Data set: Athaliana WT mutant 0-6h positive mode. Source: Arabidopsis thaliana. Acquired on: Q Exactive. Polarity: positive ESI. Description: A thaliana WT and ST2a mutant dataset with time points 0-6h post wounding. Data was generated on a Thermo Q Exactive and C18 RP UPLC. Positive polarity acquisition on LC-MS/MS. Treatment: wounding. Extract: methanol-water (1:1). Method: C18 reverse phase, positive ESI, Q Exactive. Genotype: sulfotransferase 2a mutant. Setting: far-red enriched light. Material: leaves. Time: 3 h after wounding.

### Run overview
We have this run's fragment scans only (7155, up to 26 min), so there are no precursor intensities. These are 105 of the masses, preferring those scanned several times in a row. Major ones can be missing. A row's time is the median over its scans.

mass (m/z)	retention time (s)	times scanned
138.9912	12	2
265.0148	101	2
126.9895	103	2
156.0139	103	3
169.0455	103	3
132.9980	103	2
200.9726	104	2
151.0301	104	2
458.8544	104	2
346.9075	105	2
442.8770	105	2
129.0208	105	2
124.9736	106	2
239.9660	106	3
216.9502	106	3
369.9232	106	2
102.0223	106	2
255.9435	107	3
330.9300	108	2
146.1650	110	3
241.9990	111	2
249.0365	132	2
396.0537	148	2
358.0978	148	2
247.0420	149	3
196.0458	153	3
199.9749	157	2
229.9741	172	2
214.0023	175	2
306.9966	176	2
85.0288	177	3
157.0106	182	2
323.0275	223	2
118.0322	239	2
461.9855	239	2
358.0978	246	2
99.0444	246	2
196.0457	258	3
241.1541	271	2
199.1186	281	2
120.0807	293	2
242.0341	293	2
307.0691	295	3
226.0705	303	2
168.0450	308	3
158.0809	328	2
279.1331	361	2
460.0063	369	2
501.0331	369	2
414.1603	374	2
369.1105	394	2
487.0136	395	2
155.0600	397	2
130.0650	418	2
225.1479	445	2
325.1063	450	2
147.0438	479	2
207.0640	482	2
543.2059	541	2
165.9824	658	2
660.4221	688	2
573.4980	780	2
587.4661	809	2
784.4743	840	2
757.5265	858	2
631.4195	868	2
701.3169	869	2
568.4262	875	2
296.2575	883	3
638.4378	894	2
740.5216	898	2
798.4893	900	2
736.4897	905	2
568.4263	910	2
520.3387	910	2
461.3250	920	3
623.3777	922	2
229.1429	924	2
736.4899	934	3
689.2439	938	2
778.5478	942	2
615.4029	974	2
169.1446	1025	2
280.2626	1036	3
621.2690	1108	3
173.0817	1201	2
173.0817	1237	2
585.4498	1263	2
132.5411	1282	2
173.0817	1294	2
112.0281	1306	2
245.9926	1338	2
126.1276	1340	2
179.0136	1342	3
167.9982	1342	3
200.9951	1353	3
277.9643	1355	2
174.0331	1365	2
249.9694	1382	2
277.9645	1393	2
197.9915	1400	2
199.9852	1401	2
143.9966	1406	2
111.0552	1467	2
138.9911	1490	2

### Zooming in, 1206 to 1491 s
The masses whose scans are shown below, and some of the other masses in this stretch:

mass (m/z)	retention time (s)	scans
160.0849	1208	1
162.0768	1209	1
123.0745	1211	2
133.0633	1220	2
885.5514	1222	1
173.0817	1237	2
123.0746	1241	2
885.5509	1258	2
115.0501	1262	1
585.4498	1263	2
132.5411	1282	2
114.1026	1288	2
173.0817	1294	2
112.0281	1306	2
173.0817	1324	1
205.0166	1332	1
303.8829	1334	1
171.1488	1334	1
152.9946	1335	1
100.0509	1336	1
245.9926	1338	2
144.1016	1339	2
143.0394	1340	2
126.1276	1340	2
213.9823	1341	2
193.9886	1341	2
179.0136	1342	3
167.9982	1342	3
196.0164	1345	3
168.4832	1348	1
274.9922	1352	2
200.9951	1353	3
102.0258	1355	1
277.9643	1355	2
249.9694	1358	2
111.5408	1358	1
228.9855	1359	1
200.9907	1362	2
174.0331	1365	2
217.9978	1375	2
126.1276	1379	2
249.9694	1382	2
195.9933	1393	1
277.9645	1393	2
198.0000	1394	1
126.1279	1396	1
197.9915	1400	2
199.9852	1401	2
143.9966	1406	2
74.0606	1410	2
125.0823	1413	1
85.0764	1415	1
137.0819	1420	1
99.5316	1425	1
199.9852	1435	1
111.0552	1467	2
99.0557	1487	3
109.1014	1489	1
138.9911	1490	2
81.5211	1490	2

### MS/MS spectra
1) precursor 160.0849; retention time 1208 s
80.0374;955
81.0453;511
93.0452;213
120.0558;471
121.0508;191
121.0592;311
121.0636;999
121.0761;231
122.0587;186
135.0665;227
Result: Small ions: 121.0761 C7H9N2+, 93.0452 C5H5N2+, 81.0453 C4H5N2+. Formula: undetermined. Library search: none.

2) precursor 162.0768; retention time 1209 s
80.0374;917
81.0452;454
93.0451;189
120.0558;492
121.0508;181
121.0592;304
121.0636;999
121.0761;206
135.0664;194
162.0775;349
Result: Best ion formula, uncertain: C7H8N5+.
Assigned peaks:
80.0374 C4H4N2+•
81.0452 C4H5N2+
93.0451 C5H5N2+
120.0558 C6H6N3+
121.0508 C5H5N4+
121.0636 C6H7N3+•
135.0664 C6H7N4+
162.0775 precursor

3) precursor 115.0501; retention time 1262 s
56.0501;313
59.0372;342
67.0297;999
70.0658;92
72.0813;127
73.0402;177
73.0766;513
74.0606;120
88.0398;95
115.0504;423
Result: Best ion formula, uncertain: C4H7N2O2+.
Assigned peaks:
56.0501 C3H6N+
67.0297 C3H3N2+
73.0402 C2H5N2O+
88.0398 C3H6NO2+
115.0504 precursor

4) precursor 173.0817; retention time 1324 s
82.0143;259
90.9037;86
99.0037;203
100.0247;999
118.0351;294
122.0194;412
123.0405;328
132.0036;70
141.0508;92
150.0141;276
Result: The ion is C9H9N4+. This scan alone may not settle the call. Some main peaks are unassigned, so the spectrum may be mixed.

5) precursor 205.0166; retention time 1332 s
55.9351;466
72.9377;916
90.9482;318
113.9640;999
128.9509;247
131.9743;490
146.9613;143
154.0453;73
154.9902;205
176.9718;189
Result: Reads as inorganic or metal-containing ion.

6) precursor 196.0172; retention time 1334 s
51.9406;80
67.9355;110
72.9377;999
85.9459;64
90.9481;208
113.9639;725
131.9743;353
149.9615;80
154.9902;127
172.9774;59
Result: Reads as inorganic or metal-containing ion.

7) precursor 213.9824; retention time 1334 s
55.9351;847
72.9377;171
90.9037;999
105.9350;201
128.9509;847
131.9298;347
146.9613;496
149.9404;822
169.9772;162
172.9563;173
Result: Reads as inorganic or metal-containing ion.

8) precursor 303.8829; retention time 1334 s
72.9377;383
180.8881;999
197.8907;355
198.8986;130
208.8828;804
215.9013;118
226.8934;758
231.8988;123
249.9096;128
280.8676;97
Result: Reads as inorganic or metal-containing ion.

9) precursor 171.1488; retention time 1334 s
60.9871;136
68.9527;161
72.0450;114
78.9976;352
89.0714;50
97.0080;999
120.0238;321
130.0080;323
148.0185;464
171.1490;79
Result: The ion is C9H19N2O+. This scan alone may not settle the call. Some main peaks are unassigned, so the spectrum may be mixed.

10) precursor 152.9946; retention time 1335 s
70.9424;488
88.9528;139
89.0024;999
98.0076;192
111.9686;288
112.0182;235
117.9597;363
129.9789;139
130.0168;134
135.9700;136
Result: Reads as inorganic or metal-containing ion. This scan alone may not settle the call.

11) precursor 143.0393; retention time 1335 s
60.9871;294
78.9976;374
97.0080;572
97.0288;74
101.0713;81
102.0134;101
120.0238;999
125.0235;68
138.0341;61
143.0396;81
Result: Formula: undetermined. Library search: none.

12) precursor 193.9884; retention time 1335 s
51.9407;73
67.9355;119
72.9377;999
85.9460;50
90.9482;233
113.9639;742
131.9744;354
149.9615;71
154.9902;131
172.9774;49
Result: Reads as inorganic or metal-containing ion.

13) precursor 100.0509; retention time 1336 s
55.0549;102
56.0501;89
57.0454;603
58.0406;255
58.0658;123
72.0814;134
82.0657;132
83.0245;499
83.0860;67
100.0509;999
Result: Best ion formula, uncertain: C3H6N3O+.
Assigned peaks:
57.0454 C2H5N2+
83.0245 C3H3N2O+
100.0509 precursor

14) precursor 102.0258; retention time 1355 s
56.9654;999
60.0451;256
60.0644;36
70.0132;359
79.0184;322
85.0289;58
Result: Formula: undetermined. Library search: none.

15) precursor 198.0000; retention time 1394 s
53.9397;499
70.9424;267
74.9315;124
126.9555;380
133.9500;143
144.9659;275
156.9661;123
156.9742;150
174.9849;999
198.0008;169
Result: Reads as inorganic or metal-containing ion.

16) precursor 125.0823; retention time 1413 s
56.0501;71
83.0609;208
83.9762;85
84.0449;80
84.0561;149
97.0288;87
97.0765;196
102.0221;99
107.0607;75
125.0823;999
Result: The ion is C5H9N4+.

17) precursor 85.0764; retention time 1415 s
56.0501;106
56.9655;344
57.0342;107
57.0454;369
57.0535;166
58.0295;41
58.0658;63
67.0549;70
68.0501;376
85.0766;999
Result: Likely formula C4H8N2 ([M+H]+, ion C4H9N2+).
Assigned peaks:
56.0501 C3H6N+
57.0454 C2H5N2+
58.0658 C3H8N+
68.0501 C4H6N+
85.0766 precursor

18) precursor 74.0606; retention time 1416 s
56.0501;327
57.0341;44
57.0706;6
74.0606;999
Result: Best ion formula, uncertain: C3H8NO+.
Possible structures for C3H7NO [M+H]+ (probability):
15% 2-aminoprop-2-en-1-ol, C=C(N)CO
11% N-Methylacetamide, CNC(C)=O
9% Propanamide, CCC(N)=O
8% 3-aminoprop-2-en-1-ol, NC=CCO
7% Aminoacetone, CC(=O)CN
50% not listed
Assigned peaks:
56.0501 C3H6N+
57.0341 C3H5O+
74.0606 precursor

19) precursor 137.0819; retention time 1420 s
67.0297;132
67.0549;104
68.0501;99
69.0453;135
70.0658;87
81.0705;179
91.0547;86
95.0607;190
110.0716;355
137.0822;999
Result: Likely formula C6H8N4 ([M+H]+, ion C6H9N4+).
Possible structures for C6H8N4 [M+H]+ (probability):
36% 3-(2-cyanoethyldiazenyl)propanenitrile, N#CCCN=NCCC#N
4% piperazine-1,4-dicarbonitrile, N#CN1CCN(C#N)CC1
3% 5,6-dimethylpyrazine-2,3-diimine, CC1=NC(=N)C(=N)N=C1C
57% not listed
Assigned peaks:
67.0297 C3H3N2+
68.0501 C4H6N+
69.0453 C3H5N2+
70.0658 C4H8N+
95.0607 C5H7N2+
110.0716 C5H8N3+
137.0822 precursor

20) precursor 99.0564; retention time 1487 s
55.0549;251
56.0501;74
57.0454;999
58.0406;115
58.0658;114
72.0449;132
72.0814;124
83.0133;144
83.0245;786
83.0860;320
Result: Neutral losses: HCN to 72.0449, C2H2O to 57.0454. Small ions: 83.0245 C3H3N2O+, 72.0449 C3H6NO+, 57.0454 C2H5N2+, 56.0501 C3H6N+, 55.0549 C4H7+. Formula: undetermined. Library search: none.

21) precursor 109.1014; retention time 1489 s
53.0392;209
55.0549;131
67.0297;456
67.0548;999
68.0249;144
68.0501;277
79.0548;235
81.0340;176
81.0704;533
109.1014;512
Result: The ion is C8H13+.
Assigned peaks:
53.0392 C4H5+
55.0549 C4H7+
67.0548 C5H7+
79.0548 C6H7+
81.0704 C6H9+
109.1014 precursor

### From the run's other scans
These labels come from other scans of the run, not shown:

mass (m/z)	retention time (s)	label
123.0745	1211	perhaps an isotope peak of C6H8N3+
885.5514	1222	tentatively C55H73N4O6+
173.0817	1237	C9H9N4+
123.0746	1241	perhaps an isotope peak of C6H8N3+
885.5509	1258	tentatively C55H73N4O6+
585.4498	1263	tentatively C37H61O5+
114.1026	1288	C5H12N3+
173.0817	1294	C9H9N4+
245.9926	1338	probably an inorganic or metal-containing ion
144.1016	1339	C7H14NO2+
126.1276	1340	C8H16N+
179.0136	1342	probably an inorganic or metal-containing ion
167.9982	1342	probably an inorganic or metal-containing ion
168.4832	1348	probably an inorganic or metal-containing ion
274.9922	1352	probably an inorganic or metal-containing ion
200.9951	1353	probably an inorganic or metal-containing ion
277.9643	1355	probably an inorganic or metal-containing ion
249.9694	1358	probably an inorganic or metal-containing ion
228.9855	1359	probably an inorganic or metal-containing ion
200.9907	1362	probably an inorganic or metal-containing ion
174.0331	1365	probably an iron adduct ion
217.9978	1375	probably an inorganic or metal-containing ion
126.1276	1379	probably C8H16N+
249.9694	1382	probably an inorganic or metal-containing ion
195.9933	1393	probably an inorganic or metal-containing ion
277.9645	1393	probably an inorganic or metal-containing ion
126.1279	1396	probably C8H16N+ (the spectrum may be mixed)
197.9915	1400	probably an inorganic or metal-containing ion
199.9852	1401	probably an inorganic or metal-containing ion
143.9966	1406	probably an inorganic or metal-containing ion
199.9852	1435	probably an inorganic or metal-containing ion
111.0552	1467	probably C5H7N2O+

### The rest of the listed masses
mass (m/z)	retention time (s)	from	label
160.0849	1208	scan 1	unknown
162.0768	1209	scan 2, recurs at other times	tentatively C7H8N5+ (perhaps background, or a peak's tail)
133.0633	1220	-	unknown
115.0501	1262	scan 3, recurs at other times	tentatively C4H7N2O2+ (perhaps background, or a peak's tail)
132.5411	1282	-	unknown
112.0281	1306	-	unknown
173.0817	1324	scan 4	probably C9H9N4+ (the spectrum may be mixed)
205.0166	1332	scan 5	probably an inorganic or metal-containing ion
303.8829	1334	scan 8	probably an inorganic or metal-containing ion
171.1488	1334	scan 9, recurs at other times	probably C9H19N2O+ (the spectrum may be mixed) (perhaps background, or a peak's tail)
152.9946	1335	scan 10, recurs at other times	probably an inorganic or metal-containing ion (perhaps background, or a peak's tail)
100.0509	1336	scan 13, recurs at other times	tentatively C3H6N3O+ (perhaps background, or a peak's tail)
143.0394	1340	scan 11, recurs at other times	unknown (perhaps background, or a peak's tail)
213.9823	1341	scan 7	probably an inorganic or metal-containing ion
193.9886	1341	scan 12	probably an inorganic or metal-containing ion
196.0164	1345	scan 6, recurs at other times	probably an inorganic or metal-containing ion (perhaps background, or a peak's tail)
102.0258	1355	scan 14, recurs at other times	unknown (perhaps background, or a peak's tail)
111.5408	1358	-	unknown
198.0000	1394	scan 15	probably an inorganic or metal-containing ion
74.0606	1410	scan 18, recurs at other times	tentatively C3H8NO+ (perhaps background, or a peak's tail)
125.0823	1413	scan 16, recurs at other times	probably C5H9N4+ (perhaps background, or a peak's tail)
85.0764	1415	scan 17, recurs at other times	probably C4H8N2 [M+H]+ (perhaps background, or a peak's tail)
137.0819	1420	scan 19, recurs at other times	probably C6H8N4 [M+H]+ (perhaps background, or a peak's tail)
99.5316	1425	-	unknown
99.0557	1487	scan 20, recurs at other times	unknown (perhaps background, or a peak's tail)
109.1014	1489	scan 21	C8H13+
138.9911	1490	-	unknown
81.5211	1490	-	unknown